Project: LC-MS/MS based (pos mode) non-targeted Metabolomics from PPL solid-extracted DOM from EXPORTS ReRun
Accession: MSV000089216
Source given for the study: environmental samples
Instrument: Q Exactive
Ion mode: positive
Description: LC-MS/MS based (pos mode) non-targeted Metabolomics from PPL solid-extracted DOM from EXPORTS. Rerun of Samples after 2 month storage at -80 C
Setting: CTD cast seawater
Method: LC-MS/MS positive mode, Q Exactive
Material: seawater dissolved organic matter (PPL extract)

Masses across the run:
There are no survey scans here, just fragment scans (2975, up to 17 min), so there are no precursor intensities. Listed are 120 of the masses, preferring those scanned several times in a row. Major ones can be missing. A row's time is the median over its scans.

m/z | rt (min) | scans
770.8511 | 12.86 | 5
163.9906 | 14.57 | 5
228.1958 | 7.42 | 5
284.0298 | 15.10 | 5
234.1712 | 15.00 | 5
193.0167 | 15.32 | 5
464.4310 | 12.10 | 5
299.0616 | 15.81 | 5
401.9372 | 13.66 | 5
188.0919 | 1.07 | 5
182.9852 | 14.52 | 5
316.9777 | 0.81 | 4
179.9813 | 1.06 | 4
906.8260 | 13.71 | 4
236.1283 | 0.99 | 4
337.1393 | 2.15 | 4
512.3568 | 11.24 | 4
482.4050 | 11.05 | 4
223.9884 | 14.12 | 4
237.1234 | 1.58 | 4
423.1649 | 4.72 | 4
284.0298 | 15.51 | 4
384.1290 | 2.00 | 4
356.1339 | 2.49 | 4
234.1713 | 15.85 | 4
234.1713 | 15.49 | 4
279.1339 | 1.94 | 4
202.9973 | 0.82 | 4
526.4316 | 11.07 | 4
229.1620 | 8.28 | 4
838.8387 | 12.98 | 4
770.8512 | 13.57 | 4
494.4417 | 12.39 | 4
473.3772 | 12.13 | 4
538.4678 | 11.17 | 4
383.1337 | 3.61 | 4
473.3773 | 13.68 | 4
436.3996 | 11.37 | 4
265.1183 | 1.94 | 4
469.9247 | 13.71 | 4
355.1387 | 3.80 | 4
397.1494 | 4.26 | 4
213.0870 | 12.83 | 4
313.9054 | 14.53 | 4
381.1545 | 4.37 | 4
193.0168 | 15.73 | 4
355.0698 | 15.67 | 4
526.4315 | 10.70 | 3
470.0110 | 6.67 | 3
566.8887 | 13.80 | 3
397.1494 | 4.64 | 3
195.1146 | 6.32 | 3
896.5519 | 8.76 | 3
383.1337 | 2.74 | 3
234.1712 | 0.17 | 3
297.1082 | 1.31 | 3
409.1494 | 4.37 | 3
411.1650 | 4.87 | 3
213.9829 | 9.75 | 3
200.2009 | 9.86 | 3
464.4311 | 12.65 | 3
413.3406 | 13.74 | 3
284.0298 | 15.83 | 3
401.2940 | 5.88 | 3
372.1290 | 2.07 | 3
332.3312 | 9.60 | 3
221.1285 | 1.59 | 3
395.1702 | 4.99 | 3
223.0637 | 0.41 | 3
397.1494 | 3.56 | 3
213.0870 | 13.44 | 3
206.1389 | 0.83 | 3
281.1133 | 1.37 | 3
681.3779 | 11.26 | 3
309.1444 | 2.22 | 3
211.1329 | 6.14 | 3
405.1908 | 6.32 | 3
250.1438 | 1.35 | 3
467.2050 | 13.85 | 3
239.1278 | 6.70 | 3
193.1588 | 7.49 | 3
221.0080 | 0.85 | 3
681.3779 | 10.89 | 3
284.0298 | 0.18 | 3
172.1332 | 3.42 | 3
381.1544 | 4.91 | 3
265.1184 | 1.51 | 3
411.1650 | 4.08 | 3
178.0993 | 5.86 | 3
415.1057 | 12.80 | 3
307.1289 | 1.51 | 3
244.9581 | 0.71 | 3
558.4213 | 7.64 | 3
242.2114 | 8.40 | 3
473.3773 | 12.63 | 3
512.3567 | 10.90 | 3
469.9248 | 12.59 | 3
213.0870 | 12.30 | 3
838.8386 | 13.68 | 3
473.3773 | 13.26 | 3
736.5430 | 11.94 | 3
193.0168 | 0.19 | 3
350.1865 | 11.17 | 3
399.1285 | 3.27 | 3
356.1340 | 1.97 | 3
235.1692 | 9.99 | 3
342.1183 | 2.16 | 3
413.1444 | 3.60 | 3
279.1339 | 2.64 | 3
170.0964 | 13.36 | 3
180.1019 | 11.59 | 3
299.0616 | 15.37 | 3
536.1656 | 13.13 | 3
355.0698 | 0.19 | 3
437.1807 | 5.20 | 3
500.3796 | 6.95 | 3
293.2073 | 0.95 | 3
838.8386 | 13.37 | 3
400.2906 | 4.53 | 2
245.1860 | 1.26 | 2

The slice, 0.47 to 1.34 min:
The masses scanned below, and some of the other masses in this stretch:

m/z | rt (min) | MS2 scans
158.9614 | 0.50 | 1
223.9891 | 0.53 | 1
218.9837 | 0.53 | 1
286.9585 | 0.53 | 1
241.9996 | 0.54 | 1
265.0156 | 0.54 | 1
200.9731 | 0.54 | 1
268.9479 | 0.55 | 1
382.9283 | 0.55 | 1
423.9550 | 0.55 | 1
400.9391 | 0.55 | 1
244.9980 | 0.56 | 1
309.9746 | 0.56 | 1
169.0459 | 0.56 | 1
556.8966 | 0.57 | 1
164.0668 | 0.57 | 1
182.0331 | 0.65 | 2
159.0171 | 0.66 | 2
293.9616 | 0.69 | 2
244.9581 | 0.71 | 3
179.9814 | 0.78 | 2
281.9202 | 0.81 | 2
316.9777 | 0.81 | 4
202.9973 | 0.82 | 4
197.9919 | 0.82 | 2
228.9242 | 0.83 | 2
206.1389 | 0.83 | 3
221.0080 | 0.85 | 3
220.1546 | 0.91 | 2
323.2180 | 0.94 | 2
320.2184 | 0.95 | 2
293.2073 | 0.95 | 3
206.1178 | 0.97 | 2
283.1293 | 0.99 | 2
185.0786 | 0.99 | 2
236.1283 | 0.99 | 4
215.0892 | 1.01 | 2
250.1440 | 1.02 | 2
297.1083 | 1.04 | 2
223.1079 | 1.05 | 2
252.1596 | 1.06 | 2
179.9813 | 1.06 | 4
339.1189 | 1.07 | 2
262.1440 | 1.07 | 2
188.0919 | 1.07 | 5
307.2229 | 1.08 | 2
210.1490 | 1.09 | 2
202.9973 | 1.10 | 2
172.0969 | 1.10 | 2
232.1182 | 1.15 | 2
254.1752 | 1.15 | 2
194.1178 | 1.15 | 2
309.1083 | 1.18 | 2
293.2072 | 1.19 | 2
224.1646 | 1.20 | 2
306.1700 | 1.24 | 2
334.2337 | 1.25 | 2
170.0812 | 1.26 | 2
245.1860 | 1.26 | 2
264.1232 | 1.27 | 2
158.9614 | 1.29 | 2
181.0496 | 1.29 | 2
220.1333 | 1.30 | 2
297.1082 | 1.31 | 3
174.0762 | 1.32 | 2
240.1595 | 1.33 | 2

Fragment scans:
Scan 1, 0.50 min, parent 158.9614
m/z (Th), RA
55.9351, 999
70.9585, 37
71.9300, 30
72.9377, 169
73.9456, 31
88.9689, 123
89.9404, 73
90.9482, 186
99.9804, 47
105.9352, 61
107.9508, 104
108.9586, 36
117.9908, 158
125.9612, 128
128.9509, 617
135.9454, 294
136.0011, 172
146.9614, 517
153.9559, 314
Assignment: Reads as salt cluster ion.

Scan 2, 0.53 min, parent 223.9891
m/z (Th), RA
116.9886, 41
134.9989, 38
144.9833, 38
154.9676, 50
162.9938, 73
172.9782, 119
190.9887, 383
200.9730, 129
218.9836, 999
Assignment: Reads as metal adduct ion.

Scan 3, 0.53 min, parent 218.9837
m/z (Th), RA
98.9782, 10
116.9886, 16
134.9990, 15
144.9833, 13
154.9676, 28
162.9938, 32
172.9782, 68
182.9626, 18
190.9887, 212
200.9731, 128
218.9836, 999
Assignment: Best ion formula, uncertain: C7H4N2NaO3S+. This spectrum alone may not be enough to confirm it.
Assigned peaks:
  218.9836 C7H4N2NaO3S+ precursor
  190.9887 C6H4N2NaO2S+
  162.9938 C5H4N2NaOS+
  134.9990 C4H4N2NaS+

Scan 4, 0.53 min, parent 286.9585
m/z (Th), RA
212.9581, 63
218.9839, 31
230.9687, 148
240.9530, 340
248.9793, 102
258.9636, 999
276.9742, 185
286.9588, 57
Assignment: Reads as inorganic or metal-containing ion.

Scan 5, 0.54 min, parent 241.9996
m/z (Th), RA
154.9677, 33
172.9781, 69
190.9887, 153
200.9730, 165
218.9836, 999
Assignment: Reads as inorganic or metal-containing ion.

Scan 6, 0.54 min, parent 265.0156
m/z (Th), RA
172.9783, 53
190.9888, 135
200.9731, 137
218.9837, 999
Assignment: Reads as metal adduct ion.

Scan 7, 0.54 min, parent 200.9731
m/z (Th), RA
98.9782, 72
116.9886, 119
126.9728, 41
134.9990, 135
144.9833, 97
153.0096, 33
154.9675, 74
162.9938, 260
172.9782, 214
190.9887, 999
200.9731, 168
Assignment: Likely calcium adduct ion: CaC8H3NO3+.

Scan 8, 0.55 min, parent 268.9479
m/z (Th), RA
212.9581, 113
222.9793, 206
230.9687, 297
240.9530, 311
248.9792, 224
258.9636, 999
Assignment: Reads as inorganic or metal-containing ion.

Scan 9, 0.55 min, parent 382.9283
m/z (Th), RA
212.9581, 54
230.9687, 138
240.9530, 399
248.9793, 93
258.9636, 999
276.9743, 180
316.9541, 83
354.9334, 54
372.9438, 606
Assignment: Reads as inorganic or metal-containing ion.

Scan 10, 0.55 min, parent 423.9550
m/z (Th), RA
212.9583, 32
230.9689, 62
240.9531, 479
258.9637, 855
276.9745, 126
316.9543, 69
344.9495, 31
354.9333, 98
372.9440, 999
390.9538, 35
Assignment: Reads as inorganic or metal-containing ion.

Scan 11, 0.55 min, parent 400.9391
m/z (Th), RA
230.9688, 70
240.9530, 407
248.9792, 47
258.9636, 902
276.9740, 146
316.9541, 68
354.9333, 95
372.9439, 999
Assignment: Reads as inorganic or metal-containing ion.

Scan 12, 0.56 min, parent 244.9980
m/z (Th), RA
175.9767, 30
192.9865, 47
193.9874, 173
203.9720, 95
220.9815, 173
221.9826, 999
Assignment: Reads as inorganic or metal-containing ion.

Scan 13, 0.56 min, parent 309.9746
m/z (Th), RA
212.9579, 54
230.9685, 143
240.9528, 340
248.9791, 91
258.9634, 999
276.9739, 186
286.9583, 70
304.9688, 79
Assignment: Reads as inorganic or metal-containing ion.

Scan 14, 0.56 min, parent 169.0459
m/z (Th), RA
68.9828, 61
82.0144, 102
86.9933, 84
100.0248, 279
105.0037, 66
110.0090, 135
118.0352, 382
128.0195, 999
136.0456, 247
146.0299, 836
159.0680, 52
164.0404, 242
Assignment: Likely magnesium adduct ion: MgC5H9N2O3+.

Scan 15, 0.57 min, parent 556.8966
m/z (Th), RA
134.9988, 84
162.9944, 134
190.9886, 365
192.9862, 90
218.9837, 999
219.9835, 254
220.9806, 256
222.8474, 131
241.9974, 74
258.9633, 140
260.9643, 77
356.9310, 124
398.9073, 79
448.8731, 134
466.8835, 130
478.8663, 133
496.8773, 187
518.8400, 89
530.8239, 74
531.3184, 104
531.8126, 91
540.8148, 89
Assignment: Reads as inorganic or metal-containing ion.

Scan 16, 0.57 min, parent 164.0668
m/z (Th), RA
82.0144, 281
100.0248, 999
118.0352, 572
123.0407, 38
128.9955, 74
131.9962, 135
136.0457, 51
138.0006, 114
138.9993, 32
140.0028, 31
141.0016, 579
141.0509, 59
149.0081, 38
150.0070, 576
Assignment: Likely magnesium adduct ion: MgC6H10N3O+.

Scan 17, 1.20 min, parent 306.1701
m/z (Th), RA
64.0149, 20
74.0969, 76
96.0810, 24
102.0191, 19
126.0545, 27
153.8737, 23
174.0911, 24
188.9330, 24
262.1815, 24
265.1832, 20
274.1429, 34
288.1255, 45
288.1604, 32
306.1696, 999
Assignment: Ion C17H24NO4+, likely [M+H]+ of C17H23NO4; structure open.
Assigned peaks:
  306.1696 C17H24NO4+ precursor
  288.1604 C17H22NO3+
  262.1815 C16H24NO2+
  174.0911 C11H12NO+
  126.0545 C6H8NO2+
  102.0191 C3H4NO3+
  96.0810 C6H10N+
  74.0969 C4H12N+

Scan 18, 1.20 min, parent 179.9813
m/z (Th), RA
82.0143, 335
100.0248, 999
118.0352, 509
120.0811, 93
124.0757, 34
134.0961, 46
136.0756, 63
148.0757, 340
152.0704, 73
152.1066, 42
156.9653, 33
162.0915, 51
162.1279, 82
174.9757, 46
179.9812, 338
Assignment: Neutral losses: SO3 to 100.0248.

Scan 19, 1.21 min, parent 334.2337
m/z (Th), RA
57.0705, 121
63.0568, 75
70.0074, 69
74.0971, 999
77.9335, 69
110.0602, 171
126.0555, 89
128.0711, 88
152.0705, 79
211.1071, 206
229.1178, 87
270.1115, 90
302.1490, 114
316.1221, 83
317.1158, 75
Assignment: Best ion formula, uncertain: C15H32N3O5+. Another ion of the same compound would help confirm this.
Assigned peaks:
  152.0705 C8H10NO2+
  128.0711 C6H10NO2+
  126.0555 C6H8NO2+
  110.0602 C6H8NO+
  74.0971 C4H12N+
  57.0705 C4H9+

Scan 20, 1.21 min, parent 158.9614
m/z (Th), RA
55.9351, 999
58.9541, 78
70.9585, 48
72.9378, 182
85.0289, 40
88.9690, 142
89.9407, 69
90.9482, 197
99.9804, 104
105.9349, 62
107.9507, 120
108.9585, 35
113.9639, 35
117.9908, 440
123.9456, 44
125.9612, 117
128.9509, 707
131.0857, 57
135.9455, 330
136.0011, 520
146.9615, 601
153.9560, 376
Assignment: Reads as salt cluster ion.

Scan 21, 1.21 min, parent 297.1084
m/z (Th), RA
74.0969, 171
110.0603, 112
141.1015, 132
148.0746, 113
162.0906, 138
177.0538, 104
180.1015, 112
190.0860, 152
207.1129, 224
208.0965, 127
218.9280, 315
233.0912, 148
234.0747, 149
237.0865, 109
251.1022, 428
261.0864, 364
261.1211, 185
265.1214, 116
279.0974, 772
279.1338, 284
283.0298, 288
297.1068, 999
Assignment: The ion is C13H17N2O6+. A better scan would help confirm this.

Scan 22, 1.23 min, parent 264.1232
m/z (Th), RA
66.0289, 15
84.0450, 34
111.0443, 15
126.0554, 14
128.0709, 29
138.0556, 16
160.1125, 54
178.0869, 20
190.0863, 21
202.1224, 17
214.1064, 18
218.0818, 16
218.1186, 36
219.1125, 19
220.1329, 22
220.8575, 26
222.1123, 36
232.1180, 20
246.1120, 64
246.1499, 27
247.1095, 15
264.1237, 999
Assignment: Ion C14H18NO4+, likely [M+H]+ of C14H17NO4; structure open.
Assigned peaks:
  264.1237 C14H18NO4+ precursor
  222.1123 C12H16NO3+
  220.1329 C13H18NO2+
  218.1186 C13H16NO2+
  218.0818 C12H12NO3+
  202.1224 C13H16NO+
  190.0863 C11H12NO2+
  178.0869 C10H12NO2+
  160.1125 C11H14N+
  138.0556 C7H8NO2+
  128.0709 C6H10NO2+
  126.0554 C6H8NO2+
  111.0443 C6H7O2+
  84.0450 C4H6NO+

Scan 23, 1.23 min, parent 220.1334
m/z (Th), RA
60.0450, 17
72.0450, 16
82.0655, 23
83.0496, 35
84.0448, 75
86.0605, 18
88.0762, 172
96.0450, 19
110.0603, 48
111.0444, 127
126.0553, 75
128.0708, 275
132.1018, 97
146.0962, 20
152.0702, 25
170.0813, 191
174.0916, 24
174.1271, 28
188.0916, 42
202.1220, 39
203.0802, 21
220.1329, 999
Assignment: Ion C13H18NO2+, likely [M+H]+ of C13H17NO2; structure open.
Assigned peaks:
  220.1329 C13H18NO2+ precursor
  174.0916 C11H12NO+
  152.0702 C8H10NO2+
  146.0962 C10H12N+
  132.1018 C6H14NO2+
  128.0708 C6H10NO2+
  126.0553 C6H8NO2+
  111.0444 C6H7O2+
  110.0603 C6H8NO+
  96.0450 C5H6NO+
  88.0762 C4H10NO+
  86.0605 C4H8NO+
  84.0448 C4H6NO+
  83.0496 C5H7O+
  82.0655 C5H8N+
  72.0450 C3H6NO+
  60.0450 C2H6NO+

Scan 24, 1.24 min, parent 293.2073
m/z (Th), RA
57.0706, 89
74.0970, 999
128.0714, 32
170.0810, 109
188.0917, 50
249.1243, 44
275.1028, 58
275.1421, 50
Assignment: Best ion formula, uncertain: C13H29N2O5+. Another ion of the same compound would help confirm this.
Assigned peaks:
  74.0970 C4H12N+
  57.0706 C4H9+

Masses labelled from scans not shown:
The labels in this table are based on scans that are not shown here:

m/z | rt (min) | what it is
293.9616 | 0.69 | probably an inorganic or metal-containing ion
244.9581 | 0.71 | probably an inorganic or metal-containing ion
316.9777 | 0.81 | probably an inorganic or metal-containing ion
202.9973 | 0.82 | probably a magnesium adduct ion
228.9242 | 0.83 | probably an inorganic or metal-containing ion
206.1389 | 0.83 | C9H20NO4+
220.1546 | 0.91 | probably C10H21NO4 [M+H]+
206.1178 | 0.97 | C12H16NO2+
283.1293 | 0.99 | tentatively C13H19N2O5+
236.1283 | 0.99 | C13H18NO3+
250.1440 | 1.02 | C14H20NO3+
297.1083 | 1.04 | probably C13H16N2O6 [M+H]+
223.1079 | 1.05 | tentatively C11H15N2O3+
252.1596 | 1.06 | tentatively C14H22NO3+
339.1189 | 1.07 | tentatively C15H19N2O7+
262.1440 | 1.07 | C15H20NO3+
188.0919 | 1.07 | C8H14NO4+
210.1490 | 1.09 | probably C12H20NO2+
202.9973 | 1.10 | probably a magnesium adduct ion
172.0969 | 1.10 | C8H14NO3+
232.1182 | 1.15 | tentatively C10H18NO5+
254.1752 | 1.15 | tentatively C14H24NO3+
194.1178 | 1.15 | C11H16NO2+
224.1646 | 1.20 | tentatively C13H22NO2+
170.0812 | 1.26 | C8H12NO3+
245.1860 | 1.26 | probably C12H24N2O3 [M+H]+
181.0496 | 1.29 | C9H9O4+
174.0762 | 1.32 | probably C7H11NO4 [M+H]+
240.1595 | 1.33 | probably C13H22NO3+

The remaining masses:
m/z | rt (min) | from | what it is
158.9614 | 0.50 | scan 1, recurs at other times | probably a salt cluster ion (perhaps background, or a peak's tail)
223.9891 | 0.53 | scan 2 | probably a metal adduct ion
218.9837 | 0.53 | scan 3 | tentatively C7H4N2NaO3S+
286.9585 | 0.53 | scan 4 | probably an inorganic or metal-containing ion
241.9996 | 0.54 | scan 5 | probably an inorganic or metal-containing ion
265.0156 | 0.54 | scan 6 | probably a metal adduct ion
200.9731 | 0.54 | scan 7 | probably a calcium adduct ion
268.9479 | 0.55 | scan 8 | probably an inorganic or metal-containing ion
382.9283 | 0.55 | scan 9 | probably an inorganic or metal-containing ion
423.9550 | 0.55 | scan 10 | probably an inorganic or metal-containing ion
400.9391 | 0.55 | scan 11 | probably an inorganic or metal-containing ion
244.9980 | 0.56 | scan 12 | probably an inorganic or metal-containing ion
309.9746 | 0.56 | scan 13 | probably an inorganic or metal-containing ion
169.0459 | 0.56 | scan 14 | probably a magnesium adduct ion
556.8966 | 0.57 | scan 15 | probably an inorganic or metal-containing ion
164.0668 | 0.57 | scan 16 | probably a magnesium adduct ion
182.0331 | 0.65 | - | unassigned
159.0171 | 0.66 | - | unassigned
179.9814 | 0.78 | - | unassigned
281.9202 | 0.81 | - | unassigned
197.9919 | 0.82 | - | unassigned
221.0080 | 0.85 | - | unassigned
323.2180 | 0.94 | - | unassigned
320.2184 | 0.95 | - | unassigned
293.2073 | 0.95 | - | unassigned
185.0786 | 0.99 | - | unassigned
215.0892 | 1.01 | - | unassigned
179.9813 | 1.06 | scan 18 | unassigned
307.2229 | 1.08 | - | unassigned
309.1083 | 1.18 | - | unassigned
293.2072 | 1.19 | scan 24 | tentatively C13H29N2O5+
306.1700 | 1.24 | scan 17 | probably C17H23NO4 [M+H]+
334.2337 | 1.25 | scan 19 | tentatively C15H32N3O5+
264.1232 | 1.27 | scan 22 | probably C14H17NO4 [M+H]+
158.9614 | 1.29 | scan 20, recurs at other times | probably a salt cluster ion (perhaps background, or a peak's tail)
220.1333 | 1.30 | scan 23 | probably C13H17NO2 [M+H]+
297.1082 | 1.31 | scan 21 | probably C13H17N2O6+